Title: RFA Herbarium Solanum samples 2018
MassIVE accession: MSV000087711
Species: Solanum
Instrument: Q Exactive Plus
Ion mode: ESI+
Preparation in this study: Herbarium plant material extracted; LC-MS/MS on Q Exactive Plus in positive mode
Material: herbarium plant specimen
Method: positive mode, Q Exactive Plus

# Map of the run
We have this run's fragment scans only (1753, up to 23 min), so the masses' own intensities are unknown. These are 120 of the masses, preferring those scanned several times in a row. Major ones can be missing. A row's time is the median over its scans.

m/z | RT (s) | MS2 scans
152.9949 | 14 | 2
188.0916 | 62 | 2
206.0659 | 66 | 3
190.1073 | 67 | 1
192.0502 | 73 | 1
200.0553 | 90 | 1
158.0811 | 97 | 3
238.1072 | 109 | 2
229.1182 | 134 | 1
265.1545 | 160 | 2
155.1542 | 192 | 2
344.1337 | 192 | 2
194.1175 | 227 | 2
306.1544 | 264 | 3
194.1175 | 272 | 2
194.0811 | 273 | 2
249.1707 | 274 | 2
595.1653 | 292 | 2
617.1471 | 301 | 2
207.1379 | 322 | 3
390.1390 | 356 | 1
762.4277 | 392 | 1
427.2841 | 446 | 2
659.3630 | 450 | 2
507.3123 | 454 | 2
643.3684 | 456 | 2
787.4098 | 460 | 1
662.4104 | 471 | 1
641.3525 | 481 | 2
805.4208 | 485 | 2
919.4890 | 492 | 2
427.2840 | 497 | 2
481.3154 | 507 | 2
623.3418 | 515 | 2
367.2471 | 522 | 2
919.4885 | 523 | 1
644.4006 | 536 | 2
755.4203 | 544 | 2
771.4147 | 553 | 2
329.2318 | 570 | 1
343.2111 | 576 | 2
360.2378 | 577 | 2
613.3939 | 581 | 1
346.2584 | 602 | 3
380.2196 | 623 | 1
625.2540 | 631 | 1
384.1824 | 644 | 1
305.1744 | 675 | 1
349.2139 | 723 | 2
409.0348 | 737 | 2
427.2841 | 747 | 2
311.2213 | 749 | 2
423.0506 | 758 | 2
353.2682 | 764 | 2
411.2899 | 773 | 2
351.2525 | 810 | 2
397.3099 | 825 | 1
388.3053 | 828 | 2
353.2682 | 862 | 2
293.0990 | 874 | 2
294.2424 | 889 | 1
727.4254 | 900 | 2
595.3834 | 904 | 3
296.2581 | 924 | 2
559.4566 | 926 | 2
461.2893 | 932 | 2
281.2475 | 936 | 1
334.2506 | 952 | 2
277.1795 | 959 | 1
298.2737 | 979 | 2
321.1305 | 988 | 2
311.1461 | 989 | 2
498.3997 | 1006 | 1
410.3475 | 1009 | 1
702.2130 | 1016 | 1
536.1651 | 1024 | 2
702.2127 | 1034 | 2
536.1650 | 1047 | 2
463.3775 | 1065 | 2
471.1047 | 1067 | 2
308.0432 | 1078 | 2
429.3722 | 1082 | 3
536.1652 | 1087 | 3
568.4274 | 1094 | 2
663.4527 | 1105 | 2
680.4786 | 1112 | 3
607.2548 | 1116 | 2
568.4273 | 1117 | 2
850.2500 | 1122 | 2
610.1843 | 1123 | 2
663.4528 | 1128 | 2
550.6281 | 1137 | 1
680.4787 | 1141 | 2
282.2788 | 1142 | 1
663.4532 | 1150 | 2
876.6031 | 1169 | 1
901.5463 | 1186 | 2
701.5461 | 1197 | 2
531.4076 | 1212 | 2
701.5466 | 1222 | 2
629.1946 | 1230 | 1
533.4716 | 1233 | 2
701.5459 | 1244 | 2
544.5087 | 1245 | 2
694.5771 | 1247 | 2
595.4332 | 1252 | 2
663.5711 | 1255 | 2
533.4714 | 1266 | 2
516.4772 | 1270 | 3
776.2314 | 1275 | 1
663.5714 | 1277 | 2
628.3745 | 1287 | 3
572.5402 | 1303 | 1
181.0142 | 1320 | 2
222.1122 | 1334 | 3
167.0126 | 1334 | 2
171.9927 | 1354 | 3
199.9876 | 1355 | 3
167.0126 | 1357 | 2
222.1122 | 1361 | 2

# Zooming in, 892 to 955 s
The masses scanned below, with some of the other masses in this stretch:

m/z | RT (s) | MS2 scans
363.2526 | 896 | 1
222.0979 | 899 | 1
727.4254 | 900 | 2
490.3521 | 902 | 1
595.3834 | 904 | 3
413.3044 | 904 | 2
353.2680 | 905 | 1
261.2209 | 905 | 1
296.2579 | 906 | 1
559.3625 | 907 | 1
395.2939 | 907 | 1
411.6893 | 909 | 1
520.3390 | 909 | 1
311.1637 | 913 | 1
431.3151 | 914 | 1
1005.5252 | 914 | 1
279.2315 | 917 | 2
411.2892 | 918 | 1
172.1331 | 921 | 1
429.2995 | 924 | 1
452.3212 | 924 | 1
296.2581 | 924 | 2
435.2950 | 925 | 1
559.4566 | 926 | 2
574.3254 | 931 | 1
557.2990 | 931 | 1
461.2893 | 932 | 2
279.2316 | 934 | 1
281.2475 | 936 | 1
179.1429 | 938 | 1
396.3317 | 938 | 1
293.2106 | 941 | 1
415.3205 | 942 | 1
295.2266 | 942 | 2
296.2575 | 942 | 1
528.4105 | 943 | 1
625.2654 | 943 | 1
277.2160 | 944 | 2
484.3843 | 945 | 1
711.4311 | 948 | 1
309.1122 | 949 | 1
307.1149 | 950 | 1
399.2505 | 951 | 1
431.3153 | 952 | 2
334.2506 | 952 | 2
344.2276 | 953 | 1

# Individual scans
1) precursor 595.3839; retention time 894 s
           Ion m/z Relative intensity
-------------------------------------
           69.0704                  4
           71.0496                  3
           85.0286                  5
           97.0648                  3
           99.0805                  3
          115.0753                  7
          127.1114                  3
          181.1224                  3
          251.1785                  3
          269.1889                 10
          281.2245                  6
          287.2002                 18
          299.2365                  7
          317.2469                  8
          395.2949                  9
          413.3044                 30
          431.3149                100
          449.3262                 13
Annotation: Ion C33H55O9+, likely [M+H]+ of C33H54O9; structure open.
Peak assignments: 69.0704 C5H9+; 85.0286 C4H5O2+; 115.0753 C6H11O2+; 269.1889 C19H25O+; 287.2002 C19H27O2+; 299.2365 C21H31O+; 317.2469 C21H33O2+; 413.3044 C27H41O3+ (C6H14O6 lost); 431.3149 C27H43O4+ (C6H12O5 lost); 449.3262 C27H45O5+ (C6H10O4 lost)

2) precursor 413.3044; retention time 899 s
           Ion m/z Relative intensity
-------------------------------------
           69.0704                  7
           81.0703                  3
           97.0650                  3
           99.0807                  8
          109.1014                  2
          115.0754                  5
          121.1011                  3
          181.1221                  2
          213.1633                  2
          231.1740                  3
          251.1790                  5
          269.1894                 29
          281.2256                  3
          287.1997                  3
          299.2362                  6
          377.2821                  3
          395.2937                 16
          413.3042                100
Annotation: The ion is C27H41O3+. Possibly formed in the source.
Peak assignments: 69.0704 C5H9+; 81.0703 C6H9+; 97.0650 C6H9O+; 99.0807 C6H11O+; 109.1014 C8H13+; 115.0754 C6H11O2+; 121.1011 C9H13+; 181.1221 C11H17O2+; 213.1633 C16H21+; 231.1740 C16H23O+ (C11H18O2 lost); 251.1790 C19H23+ (C8H18O3 lost); 269.1894 C19H25O+ (C8H16O2 lost); 281.2256 C21H29+ (C6H12O3 lost); 287.1997 C19H27O2+ (C8H14O lost); 299.2362 C21H31O+ (C6H10O2 lost); 395.2937 C27H39O2+ (H2O lost); 413.3042 C27H41O3+ (precursor)

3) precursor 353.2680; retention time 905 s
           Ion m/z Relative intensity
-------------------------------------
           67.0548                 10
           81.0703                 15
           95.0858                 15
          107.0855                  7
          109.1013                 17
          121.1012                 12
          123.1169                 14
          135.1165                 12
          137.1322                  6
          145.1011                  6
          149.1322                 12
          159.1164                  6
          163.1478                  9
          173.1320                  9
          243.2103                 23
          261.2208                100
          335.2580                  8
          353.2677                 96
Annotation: The ion is C21H37O4+. Class: Fatty Acyls.
Peak assignments: 67.0548 C5H7+; 81.0703 C6H9+; 95.0858 C7H11+; 107.0855 C8H11+; 109.1013 C8H13+; 121.1012 C9H13+; 123.1169 C9H15+; 135.1165 C10H15+; 137.1322 C10H17+; 145.1011 C11H13+; 149.1322 C11H17+; 159.1164 C12H15+; 163.1478 C12H19+ (C9H18O4 lost); 173.1320 C13H17+; 243.2103 C18H27+; 261.2208 C18H29O+ (C3H8O3 lost); 335.2580 C21H35O3+ (H2O lost); 353.2677 C21H37O4+ (precursor)

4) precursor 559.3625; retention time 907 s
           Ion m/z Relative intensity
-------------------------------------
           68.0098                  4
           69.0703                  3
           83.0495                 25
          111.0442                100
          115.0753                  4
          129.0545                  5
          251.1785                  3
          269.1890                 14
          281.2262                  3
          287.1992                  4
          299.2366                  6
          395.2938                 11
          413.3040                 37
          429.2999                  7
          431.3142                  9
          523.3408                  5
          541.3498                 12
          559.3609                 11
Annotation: The ion is C33H51O7+.
Peak assignments: 83.0495 C5H7O+; 111.0442 C6H7O2+; 115.0753 C6H11O2+; 129.0545 C6H9O3+; 269.1890 C19H25O+; 299.2366 C21H31O+; 395.2938 C27H39O2+ (C6H12O5 lost); 413.3040 C27H41O3+ (C6H10O4 lost); 429.2999 C27H41O4+ (C6H10O3 lost); 431.3142 C27H43O4+ (C6H8O3 lost); 523.3408 C33H47O5+ (2 H2O lost); 559.3609 C33H51O7+ (precursor)

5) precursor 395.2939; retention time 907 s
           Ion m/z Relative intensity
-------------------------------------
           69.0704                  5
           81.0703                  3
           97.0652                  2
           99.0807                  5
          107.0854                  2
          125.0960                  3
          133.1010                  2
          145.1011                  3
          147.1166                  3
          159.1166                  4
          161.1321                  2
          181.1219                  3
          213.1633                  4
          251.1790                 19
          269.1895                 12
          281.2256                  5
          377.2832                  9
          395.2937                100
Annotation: The ion is C27H39O2+.
Peak assignments: 69.0704 C5H9+; 81.0703 C6H9+; 97.0652 C6H9O+; 99.0807 C6H11O+; 107.0854 C8H11+; 125.0960 C8H13O+; 133.1010 C10H13+; 145.1011 C11H13+; 147.1166 C11H15+; 159.1166 C12H15+; 161.1321 C12H17+; 181.1219 C11H17O2+; 213.1633 C16H21+ (C11H18O2 lost); 251.1790 C19H23+ (C8H16O2 lost); 269.1895 C19H25O+ (C8H14O lost); 281.2256 C21H29+ (C6H10O2 lost); 377.2832 C27H37O+ (H2O lost); 395.2937 C27H39O2+ (precursor)

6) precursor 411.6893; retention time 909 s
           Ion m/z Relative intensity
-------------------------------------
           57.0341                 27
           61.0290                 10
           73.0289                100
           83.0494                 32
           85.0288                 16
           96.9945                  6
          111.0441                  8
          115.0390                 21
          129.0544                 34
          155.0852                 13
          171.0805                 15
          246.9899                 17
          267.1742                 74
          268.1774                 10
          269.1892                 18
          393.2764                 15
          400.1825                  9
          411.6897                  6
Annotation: By mass alone: 155.0852 C12H11+, 129.0544 C6H9O3+, 115.0390 C5H7O3+, 111.0441 C6H7O2+, 85.0288 C4H5O2+, 83.0494 C5H7O+, 73.0289 C3H5O2+. Formula: undetermined. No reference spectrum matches.

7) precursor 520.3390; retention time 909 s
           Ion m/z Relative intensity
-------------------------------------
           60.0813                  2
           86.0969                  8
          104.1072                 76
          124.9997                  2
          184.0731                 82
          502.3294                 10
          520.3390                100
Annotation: [M+H]+ of LPC 18:2, C26H50NO7P (rule-based lipid annotation).
Peak assignments: 86.0969 C5H12N+; 104.1072 C5H14NO+; 184.0731 C5H15NO4P+; 502.3294 C26H49NO6P+ (H2O lost); 520.3390 C26H51NO7P+ (precursor)

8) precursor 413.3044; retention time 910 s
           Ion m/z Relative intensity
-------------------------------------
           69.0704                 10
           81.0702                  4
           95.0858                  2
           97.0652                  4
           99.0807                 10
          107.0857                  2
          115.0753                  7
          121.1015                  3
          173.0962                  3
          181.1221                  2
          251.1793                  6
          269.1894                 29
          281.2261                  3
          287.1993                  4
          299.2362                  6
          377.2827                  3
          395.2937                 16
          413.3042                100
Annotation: The ion is C27H41O3+.
Peak assignments: 69.0704 C5H9+; 81.0702 C6H9+; 95.0858 C7H11+; 97.0652 C6H9O+; 99.0807 C6H11O+; 107.0857 C8H11+; 115.0753 C6H11O2+; 121.1015 C9H13+; 173.0962 C12H13O+; 181.1221 C11H17O2+; 251.1793 C19H23+ (C8H18O3 lost); 269.1894 C19H25O+ (C8H16O2 lost); 281.2261 C21H29+ (C6H12O3 lost); 299.2362 C21H31O+ (C6H10O2 lost); 377.2827 C27H37O+ (2 H2O lost); 395.2937 C27H39O2+ (H2O lost); 413.3042 C27H41O3+ (precursor)

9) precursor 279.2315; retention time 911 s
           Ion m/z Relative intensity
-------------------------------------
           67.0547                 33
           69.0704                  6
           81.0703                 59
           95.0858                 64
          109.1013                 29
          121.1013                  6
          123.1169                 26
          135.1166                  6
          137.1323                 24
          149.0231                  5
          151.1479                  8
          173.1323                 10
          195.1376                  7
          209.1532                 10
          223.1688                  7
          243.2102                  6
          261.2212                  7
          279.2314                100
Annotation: The ion is C18H31O2+.
Peak assignments: 67.0547 C5H7+; 69.0704 C5H9+; 81.0703 C6H9+ (C12H22O2 lost); 95.0858 C7H11+ (C11H20O2 lost); 109.1013 C8H13+ (C10H18O2 lost); 121.1013 C9H13+ (C9H18O2 lost); 123.1169 C9H15+ (C9H16O2 lost); 135.1166 C10H15+ (C8H16O2 lost); 137.1323 C10H17+ (C8H14O2 lost); 151.1479 C11H19+ (C7H12O2 lost); 195.1376 C12H19O2+ (C6H12 lost); 209.1532 C13H21O2+ (C5H10 lost); 223.1688 C14H23O2+ (C4H8 lost); 243.2102 C18H27+ (2 H2O lost); 261.2212 C18H29O+ (H2O lost); 279.2314 C18H31O2+ (precursor)

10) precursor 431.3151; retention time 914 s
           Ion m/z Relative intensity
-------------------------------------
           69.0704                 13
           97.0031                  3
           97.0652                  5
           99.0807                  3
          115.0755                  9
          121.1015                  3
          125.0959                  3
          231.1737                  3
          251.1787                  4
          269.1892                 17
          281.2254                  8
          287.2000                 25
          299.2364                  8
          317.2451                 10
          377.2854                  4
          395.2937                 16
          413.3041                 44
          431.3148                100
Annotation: The ion is C27H43O4+.
Peak assignments: 69.0704 C5H9+; 97.0652 C6H9O+; 99.0807 C6H11O+; 115.0755 C6H11O2+; 121.1015 C9H13+; 125.0959 C8H13O+; 231.1737 C16H23O+; 269.1892 C19H25O+ (C8H18O3 lost); 281.2254 C21H29+ (C6H14O4 lost); 287.2000 C19H27O2+ (C8H16O2 lost); 299.2364 C21H31O+ (C6H12O3 lost); 395.2937 C27H39O2+ (2 H2O lost); 413.3041 C27H41O3+ (H2O lost); 431.3148 C27H43O4+ (precursor)

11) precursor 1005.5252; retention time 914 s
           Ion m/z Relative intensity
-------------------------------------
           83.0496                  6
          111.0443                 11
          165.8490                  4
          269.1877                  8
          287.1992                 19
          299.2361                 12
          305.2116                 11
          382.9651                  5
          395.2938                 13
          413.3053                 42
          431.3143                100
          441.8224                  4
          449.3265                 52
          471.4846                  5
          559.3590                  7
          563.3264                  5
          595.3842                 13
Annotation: Tentative composition C49H81O21+.
Peak assignments: 83.0496 C5H7O+; 111.0443 C6H7O2+; 299.2361 C21H31O+; 305.2116 C19H29O3+; 395.2938 C27H39O2+; 413.3053 C27H41O3+; 431.3143 C27H43O4+; 449.3265 C27H45O5+; 563.3264 C24H51O14+; 595.3842 C33H55O9+

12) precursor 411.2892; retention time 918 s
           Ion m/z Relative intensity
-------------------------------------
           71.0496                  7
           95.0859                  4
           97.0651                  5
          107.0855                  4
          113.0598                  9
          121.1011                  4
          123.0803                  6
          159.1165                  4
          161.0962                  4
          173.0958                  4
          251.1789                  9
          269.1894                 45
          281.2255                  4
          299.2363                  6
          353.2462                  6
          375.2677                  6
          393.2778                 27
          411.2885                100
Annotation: The ion is C27H39O3+.
Peak assignments: 71.0496 C4H7O+; 95.0859 C7H11+; 97.0651 C6H9O+; 107.0855 C8H11+; 113.0598 C6H9O2+; 121.1011 C9H13+; 123.0803 C8H11O+; 159.1165 C12H15+; 161.0962 C11H13O+; 173.0958 C12H13O+; 251.1789 C19H23+ (C8H16O3 lost); 269.1894 C19H25O+ (C8H14O2 lost); 281.2255 C21H29+ (C6H10O3 lost); 299.2363 C21H31O+ (C6H8O2 lost); 353.2462 C24H33O2+ (C3H6O lost); 375.2677 C27H35O+ (2 H2O lost); 393.2778 C27H37O2+ (H2O lost); 411.2885 C27H39O3+ (precursor)

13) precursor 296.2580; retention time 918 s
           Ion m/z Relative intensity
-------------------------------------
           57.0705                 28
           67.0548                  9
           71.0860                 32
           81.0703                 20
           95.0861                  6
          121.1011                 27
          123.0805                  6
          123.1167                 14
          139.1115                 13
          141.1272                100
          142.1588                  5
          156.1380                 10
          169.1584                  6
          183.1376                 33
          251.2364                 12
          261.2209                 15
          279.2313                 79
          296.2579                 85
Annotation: The ion is C18H34NO2+.
Peak assignments: 57.0705 C4H9+; 67.0548 C5H7+; 71.0860 C5H11+; 81.0703 C6H9+; 95.0861 C7H11+; 121.1011 C9H13+ (C9H21NO2 lost); 123.0805 C8H11O+ (C10H23NO lost); 123.1167 C9H15+ (C9H19NO2 lost); 139.1115 C9H15O+ (C9H19NO lost); 141.1272 C9H17O+ (C9H17NO lost); 156.1380 C9H18NO+ (C9H16O lost); 169.1584 C11H21O+ (C7H13NO lost); 183.1376 C11H19O2+ (C7H15N lost); 251.2364 C17H31O+ (CH3NO lost); 261.2209 C18H29O+ (H2O + NH3 lost); 279.2313 C18H31O2+ (NH3 lost); 296.2579 C18H34NO2+ (precursor)

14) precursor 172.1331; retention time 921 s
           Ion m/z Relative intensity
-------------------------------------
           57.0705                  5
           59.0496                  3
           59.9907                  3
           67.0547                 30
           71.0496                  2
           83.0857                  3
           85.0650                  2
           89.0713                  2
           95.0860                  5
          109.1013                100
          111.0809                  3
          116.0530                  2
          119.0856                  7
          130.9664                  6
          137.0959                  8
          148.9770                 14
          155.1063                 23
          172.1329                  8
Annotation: The ion is C9H18NO2+. Class: Lactones.
Peak assignments: 57.0705 C4H9+ (C5H9NO2 lost); 67.0547 C5H7+ (C4H11NO2 lost); 95.0860 C7H11+ (C2H7NO2 lost); 109.1013 C8H13+ (CH5NO2 lost); 119.0856 C9H11+ (2 H2O + NH3 lost); 137.0959 C9H13O+ (H2O + NH3 lost); 155.1063 C9H15O2+ (NH3 lost); 172.1329 C9H18NO2+ (precursor)

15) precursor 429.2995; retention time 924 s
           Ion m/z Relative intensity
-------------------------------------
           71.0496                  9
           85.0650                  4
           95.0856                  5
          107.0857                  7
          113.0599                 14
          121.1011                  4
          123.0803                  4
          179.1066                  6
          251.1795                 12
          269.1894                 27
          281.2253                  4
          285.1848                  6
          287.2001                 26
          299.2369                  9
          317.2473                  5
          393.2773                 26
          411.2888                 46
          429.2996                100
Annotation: The ion is C27H41O4+.
Peak assignments: 71.0496 C4H7O+; 85.0650 C5H9O+; 95.0856 C7H11+; 107.0857 C8H11+; 113.0599 C6H9O2+; 121.1011 C9H13+; 123.0803 C8H11O+; 179.1066 C11H15O2+; 251.1795 C19H23+ (C8H18O4 lost); 269.1894 C19H25O+ (C8H16O3 lost); 281.2253 C21H29+ (C6H12O4 lost); 285.1848 C19H25O2+ (C8H16O2 lost); 287.2001 C19H27O2+ (C8H14O2 lost); 299.2369 C21H31O+ (C6H10O3 lost); 317.2473 C21H33O2+ (C6H8O2 lost); 393.2773 C27H37O2+ (2 H2O lost); 411.2888 C27H39O3+ (H2O lost); 429.2996 C27H41O4+ (precursor)

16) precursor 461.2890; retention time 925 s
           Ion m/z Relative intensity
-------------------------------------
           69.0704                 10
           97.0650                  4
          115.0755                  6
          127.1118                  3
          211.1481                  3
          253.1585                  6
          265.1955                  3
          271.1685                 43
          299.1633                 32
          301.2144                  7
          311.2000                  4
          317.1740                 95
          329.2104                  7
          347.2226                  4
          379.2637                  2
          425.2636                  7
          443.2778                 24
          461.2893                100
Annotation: The ion is C27H41O6+.
Peak assignments: 69.0704 C5H9+; 97.0650 C6H9O+; 115.0755 C6H11O2+; 253.1585 C18H21O+; 271.1685 C18H23O2+ (C9H18O4 lost); 299.1633 C19H23O3+ (C8H18O3 lost); 317.1740 C19H25O4+ (C8H16O2 lost); 329.2104 C21H29O3+ (C6H12O3 lost); 443.2778 C27H39O5+ (H2O lost); 461.2893 C27H41O6+ (precursor)

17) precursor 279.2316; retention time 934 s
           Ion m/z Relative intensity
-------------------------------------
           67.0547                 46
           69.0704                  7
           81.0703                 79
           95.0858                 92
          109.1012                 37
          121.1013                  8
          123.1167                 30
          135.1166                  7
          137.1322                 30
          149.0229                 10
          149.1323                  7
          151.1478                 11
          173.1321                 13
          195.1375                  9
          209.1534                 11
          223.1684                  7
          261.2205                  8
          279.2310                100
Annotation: The ion is C18H31O2+.
Peak assignments: 67.0547 C5H7+; 69.0704 C5H9+; 81.0703 C6H9+ (C12H22O2 lost); 95.0858 C7H11+ (C11H20O2 lost); 109.1012 C8H13+ (C10H18O2 lost); 121.1013 C9H13+ (C9H18O2 lost); 123.1167 C9H15+ (C9H16O2 lost); 135.1166 C10H15+ (C8H16O2 lost); 137.1322 C10H17+ (C8H14O2 lost); 149.1323 C11H17+ (C7H14O2 lost); 151.1478 C11H19+ (C7H12O2 lost); 195.1375 C12H19O2+ (C6H12 lost); 209.1534 C13H21O2+ (C5H10 lost); 223.1684 C14H23O2+ (C4H8 lost); 261.2205 C18H29O+ (H2O lost); 279.2310 C18H31O2+ (precursor)

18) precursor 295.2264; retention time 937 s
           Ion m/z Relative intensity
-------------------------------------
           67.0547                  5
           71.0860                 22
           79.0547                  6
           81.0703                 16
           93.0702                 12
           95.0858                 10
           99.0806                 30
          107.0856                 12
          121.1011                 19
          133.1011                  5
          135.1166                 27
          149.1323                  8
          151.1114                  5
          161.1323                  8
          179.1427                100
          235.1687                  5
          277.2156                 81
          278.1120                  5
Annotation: Ion C18H31O3+, likely [M+H]+ of C18H30O3; structure open.
Peak assignments: 67.0547 C5H7+; 71.0860 C5H11+; 79.0547 C6H7+; 81.0703 C6H9+; 93.0702 C7H9+; 95.0858 C7H11+; 99.0806 C6H11O+ (C12H20O2 lost); 107.0856 C8H11+ (C10H20O3 lost); 121.1011 C9H13+ (C9H18O3 lost); 133.1011 C10H13+ (C8H18O3 lost); 135.1166 C10H15+ (C8H16O3 lost); 149.1323 C11H17+ (C7H14O3 lost); 151.1114 C10H15O+ (C8H16O2 lost); 161.1323 C12H17+ (C6H14O3 lost); 179.1427 C12H19O+ (C6H12O2 lost); 235.1687 C15H23O2+ (C3H8O lost); 277.2156 C18H29O2+ (H2O lost)

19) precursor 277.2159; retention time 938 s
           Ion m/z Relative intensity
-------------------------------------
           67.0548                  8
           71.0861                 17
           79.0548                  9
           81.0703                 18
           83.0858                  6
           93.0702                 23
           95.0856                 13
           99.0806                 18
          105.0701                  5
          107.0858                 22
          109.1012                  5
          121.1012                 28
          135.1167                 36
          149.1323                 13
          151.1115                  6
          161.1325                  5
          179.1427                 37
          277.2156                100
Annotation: The ion is C18H29O2+.
Peak assignments: 67.0548 C5H7+; 71.0861 C5H11+; 79.0548 C6H7+ (C12H22O2 lost); 81.0703 C6H9+ (C12H20O2 lost); 83.0858 C6H11+ (C12H18O2 lost); 93.0702 C7H9+ (C11H20O2 lost); 95.0856 C7H11+ (C11H18O2 lost); 99.0806 C6H11O+ (C12H18O lost); 105.0701 C8H9+ (C10H20O2 lost); 107.0858 C8H11+ (C10H18O2 lost); 109.1012 C8H13+ (C10H16O2 lost); 121.1012 C9H13+ (C9H16O2 lost); 135.1167 C10H15+ (C8H14O2 lost); 149.1323 C11H17+ (C7H12O2 lost); 151.1115 C10H15O+ (C8H14O lost); 161.1325 C12H17+ (C6H12O2 lost); 179.1427 C12H19O+ (C6H10O lost); 277.2156 C18H29O2+ (precursor)

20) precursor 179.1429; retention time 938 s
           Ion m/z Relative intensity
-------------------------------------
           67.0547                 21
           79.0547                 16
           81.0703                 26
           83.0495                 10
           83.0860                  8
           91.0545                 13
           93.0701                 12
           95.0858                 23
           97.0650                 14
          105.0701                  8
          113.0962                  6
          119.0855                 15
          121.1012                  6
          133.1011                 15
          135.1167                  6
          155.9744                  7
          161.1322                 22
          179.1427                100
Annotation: The ion is C12H19O+.
Peak assignments: 67.0547 C5H7+ (C7H12O lost); 79.0547 C6H7+ (C6H12O lost); 81.0703 C6H9+ (C6H10O lost); 83.0495 C5H7O+ (C7H12 lost); 83.0860 C6H11+ (C6H8O lost); 91.0545 C7H7+ (C5H12O lost); 93.0701 C7H9+ (C5H10O lost); 95.0858 C7H11+ (C5H8O lost); 97.0650 C6H9O+ (C6H10 lost); 105.0701 C8H9+ (C4H10O lost); 113.0962 C7H13O+ (C5H6 lost); 119.0855 C9H11+ (C3H8O lost); 121.1012 C9H13+ (C3H6O lost); 133.1011 C10H13+ (C2H6O lost); 135.1167 C10H15+ (C2H4O lost); 161.1322 C12H17+ (H2O lost); 179.1427 C12H19O+ (precursor)

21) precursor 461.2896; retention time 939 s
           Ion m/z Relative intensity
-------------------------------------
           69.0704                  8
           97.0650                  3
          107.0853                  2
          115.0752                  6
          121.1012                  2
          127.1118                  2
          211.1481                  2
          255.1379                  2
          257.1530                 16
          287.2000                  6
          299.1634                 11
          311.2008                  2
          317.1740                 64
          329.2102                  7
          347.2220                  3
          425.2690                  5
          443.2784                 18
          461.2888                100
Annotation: The ion is C27H41O6+.
Peak assignments: 69.0704 C5H9+; 97.0650 C6H9O+; 115.0752 C6H11O2+; 257.1530 C17H21O2+; 287.2000 C19H27O2+ (C8H14O4 lost); 299.1634 C19H23O3+ (C8H18O3 lost); 317.1740 C19H25O4+ (C8H16O2 lost); 329.2102 C21H29O3+ (C6H12O3 lost); 347.2220 C21H31O4+ (C6H10O2 lost); 425.2690 C27H37O4+ (2 H2O lost); 443.2784 C27H39O5+ (H2O lost); 461.2888 C27H41O6+ (precursor)

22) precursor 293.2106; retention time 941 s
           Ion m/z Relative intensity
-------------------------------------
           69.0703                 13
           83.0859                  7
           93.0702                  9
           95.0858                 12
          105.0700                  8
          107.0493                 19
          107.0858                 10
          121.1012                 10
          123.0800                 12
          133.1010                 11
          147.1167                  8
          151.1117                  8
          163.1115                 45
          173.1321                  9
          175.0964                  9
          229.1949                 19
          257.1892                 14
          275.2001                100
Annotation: The ion is C18H29O3+.
Peak assignments: 69.0703 C5H9+; 83.0859 C6H11+; 93.0702 C7H9+; 95.0858 C7H11+ (C11H18O3 lost); 105.0700 C8H9+ (C10H20O3 lost); 107.0493 C7H7O+ (C11H22O2 lost); 107.0858 C8H11+ (C10H18O3 lost); 121.1012 C9H13+ (C9H16O3 lost); 123.0800 C8H11O+ (C10H18O2 lost); 133.1010 C10H13+ (C8H16O3 lost); 147.1167 C11H15+ (C7H14O3 lost); 151.1117 C10H15O+ (C8H14O2 lost); 163.1115 C11H15O+ (C7H14O2 lost); 173.1321 C13H17+ (C5H12O3 lost); 229.1949 C17H25+ (CH2O2 + H2O lost); 257.1892 C18H25O+ (2 H2O lost); 275.2001 C18H27O2+ (H2O lost)

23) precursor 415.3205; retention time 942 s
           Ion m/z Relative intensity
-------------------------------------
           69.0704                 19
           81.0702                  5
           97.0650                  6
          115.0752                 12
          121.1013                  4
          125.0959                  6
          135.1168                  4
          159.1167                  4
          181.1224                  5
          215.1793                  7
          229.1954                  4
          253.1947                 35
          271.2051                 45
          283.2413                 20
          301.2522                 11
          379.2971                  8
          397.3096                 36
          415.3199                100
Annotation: The ion is C27H43O3+.
Peak assignments: 69.0704 C5H9+; 81.0702 C6H9+; 97.0650 C6H9O+; 115.0752 C6H11O2+; 121.1013 C9H13+; 125.0959 C8H13O+; 135.1168 C10H15+; 159.1167 C12H15+; 181.1224 C11H17O2+; 215.1793 C16H23+; 229.1954 C17H25+ (C10H18O3 lost); 253.1947 C19H25+ (C8H18O3 lost); 271.2051 C19H27O+ (C8H16O2 lost); 283.2413 C21H31+ (C6H12O3 lost); 301.2522 C21H33O+ (C6H10O2 lost); 397.3096 C27H41O2+ (H2O lost); 415.3199 C27H43O3+ (precursor)

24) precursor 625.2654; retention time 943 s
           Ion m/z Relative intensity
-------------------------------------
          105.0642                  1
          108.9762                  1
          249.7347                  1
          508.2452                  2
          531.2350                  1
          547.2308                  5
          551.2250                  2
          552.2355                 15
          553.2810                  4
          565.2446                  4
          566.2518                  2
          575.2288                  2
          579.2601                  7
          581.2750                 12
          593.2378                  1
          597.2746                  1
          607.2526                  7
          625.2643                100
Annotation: Ion C35H37N4O7+, likely [M+H]+ of C35H36N4O7; structure open. Class: Tetrapyrroles and derivatives.
Peak assignments: 547.2308 C30H33N3O7+•; 552.2355 C32H32N4O5+•; 553.2810 C33H37N4O4+ (C2O3 lost); 565.2446 C33H33N4O5+ (C2H4O2 lost); 575.2288 C34H31N4O5+; 579.2601 C34H35N4O5+ (CH2O2 lost); 581.2750 C34H37N4O5+ (CO2 lost); 593.2378 C34H33N4O6+ (CH4O lost); 625.2643 C35H37N4O7+ (precursor)

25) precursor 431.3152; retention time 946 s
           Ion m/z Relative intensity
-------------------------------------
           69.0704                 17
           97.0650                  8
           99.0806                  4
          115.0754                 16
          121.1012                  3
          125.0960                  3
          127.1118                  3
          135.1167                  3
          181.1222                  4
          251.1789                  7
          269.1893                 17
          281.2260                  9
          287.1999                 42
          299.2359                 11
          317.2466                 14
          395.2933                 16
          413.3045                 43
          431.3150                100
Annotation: The ion is C27H43O4+.
Peak assignments: 69.0704 C5H9+; 97.0650 C6H9O+; 99.0806 C6H11O+; 115.0754 C6H11O2+; 121.1012 C9H13+; 125.0960 C8H13O+; 127.1118 C8H15O+; 135.1167 C10H15+; 181.1222 C11H17O2+; 269.1893 C19H25O+ (C8H18O3 lost); 281.2260 C21H29+ (C6H14O4 lost); 287.1999 C19H27O2+ (C8H16O2 lost); 299.2359 C21H31O+ (C6H12O3 lost); 317.2466 C21H33O2+ (C6H10O2 lost); 395.2933 C27H39O2+ (2 H2O lost); 413.3045 C27H41O3+ (H2O lost); 431.3150 C27H43O4+ (precursor)

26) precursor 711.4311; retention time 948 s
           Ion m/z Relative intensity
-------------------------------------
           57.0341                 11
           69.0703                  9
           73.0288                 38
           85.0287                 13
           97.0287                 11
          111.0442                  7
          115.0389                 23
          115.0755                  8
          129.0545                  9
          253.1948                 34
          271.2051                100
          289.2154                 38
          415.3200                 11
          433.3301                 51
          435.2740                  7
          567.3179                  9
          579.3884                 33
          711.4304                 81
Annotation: Ion C38H63O12+, likely [M+H]+ of C38H62O12; structure open.
Peak assignments: 57.0341 C3H5O+; 69.0703 C5H9+; 73.0288 C3H5O2+; 85.0287 C4H5O2+; 97.0287 C5H5O2+; 111.0442 C6H7O2+; 115.0389 C5H7O3+; 115.0755 C6H11O2+; 129.0545 C6H9O3+; 253.1948 C19H25+; 271.2051 C19H27O+; 289.2154 C19H29O2+; 415.3200 C27H43O3+; 433.3301 C27H45O4+; 435.2740 C25H39O6+; 579.3884 C33H55O8+ (C5H8O4 lost); 711.4304 C38H63O12+ (precursor)

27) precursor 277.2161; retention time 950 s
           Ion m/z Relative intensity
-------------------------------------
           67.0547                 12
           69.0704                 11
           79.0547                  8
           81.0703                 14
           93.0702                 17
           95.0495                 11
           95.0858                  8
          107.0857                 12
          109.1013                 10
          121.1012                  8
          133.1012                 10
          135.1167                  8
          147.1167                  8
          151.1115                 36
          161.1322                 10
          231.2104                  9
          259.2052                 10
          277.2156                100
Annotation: The ion is C18H29O2+.
Peak assignments: 67.0547 C5H7+; 69.0704 C5H9+; 79.0547 C6H7+ (C12H22O2 lost); 81.0703 C6H9+ (C12H20O2 lost); 93.0702 C7H9+ (C11H20O2 lost); 95.0495 C6H7O+ (C12H22O lost); 95.0858 C7H11+ (C11H18O2 lost); 107.0857 C8H11+ (C10H18O2 lost); 109.1013 C8H13+ (C10H16O2 lost); 121.1012 C9H13+ (C9H16O2 lost); 133.1012 C10H13+ (C8H16O2 lost); 135.1167 C10H15+ (C8H14O2 lost); 147.1167 C11H15+ (C7H14O2 lost); 151.1115 C10H15O+ (C8H14O lost); 161.1322 C12H17+ (C6H12O2 lost); 231.2104 C17H27+ (CH2O2 lost); 259.2052 C18H27O+ (H2O lost); 277.2156 C18H29O2+ (precursor)

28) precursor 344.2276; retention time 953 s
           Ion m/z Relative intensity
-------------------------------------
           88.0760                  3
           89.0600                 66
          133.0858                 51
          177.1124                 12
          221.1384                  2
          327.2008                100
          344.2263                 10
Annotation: C14H30O8, seen as [M+NH4]+; assigned to heptaethylene glycol, OCCOCCOCCOCCOCCOCCOCCO.
Chance of each structure for C14H30O8 [M+NH4]+: heptaethylene glycol, OCCOCCOCCOCCOCCOCCOCCO, p=0.94; other, p=0.06
Peak assignments: 89.0600 C4H9O2+; 133.0858 C6H13O3+; 177.1124 C8H17O4+; 327.2008 C14H31O8+ (NH3 lost); 344.2263 C14H34NO8+ (precursor)

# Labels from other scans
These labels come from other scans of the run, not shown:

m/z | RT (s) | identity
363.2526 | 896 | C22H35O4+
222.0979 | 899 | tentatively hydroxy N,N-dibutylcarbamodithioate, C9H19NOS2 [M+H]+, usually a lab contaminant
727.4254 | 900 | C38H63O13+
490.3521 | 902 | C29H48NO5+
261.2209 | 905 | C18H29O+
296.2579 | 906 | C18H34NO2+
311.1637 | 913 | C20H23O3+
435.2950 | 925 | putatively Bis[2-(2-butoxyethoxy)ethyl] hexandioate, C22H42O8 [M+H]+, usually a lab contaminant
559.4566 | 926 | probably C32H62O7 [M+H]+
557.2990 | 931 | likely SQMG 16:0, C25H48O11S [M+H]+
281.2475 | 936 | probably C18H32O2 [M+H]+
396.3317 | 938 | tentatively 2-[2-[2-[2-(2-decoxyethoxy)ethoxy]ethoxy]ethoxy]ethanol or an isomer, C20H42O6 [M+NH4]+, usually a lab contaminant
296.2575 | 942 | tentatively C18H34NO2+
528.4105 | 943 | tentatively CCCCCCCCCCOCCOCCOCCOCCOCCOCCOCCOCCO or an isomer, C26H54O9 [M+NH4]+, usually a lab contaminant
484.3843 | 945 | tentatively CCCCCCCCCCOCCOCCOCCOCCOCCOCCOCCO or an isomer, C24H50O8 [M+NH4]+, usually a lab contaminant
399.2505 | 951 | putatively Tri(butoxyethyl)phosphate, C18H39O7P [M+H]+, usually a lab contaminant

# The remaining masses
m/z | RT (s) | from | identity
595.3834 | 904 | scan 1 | probably C33H54O9 [M+H]+
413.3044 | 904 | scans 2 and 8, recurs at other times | C27H41O3+ (perhaps background, or a peak's tail)
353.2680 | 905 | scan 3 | C21H37O4+
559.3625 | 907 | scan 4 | C33H51O7+
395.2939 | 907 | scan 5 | C27H39O2+
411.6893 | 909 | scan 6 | unknown
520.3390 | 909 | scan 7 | LPC 18:2, C26H50NO7P [M+H]+
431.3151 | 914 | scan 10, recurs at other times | C27H43O4+ (perhaps background, or a peak's tail)
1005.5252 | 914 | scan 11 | tentatively C49H81O21+
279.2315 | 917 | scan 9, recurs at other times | C18H31O2+ (perhaps background, or a peak's tail)
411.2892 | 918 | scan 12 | C27H39O3+
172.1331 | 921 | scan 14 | C9H18NO2+
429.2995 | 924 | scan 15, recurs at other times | C27H41O4+ (perhaps background, or a peak's tail)
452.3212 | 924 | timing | probably [M+NH4]+ of the molecule that gives 435.2950 (putatively Bis[2-(2-butoxyethoxy)ethyl] hexandioate), usually a lab contaminant
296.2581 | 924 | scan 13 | C18H34NO2+
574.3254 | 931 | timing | probably [M+NH4]+ of the molecule that gives 557.2990 (likely SQMG 16:0)
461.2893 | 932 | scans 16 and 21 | C27H41O6+
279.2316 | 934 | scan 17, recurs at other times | C18H31O2+ (perhaps background, or a peak's tail)
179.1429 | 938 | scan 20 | C12H19O+
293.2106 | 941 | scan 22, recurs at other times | C18H29O3+ (perhaps background, or a peak's tail)
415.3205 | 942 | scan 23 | C27H43O3+
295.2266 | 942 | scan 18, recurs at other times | probably C18H30O3 [M+H]+ (perhaps background, or a peak's tail)
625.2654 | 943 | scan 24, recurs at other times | probably C35H36N4O7 [M+H]+ (perhaps background, or a peak's tail)
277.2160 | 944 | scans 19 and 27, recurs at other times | C18H29O2+ (perhaps background, or a peak's tail)
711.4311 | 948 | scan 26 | probably C38H62O12 [M+H]+
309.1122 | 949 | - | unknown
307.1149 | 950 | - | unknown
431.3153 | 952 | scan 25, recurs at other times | C27H43O4+ (perhaps background, or a peak's tail)
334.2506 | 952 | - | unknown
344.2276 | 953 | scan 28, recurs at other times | heptaethylene glycol, C14H30O8 [M+NH4]+, usually a lab contaminant (perhaps background, or a peak's tail)

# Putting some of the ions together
- At 925 s, 2 masses probably come from one molecule, putatively Bis[2-(2-butoxyethoxy)ethyl] hexandioate (C22H42O8), usually a lab contaminant: 435.2950 [M+H]+ and 452.3212 [M+NH4]+.
- At 931 s, 2 masses probably come from one molecule, likely SQMG 16:0 (C25H48O11S): 557.2990 [M+H]+ and 574.3254 [M+NH4]+.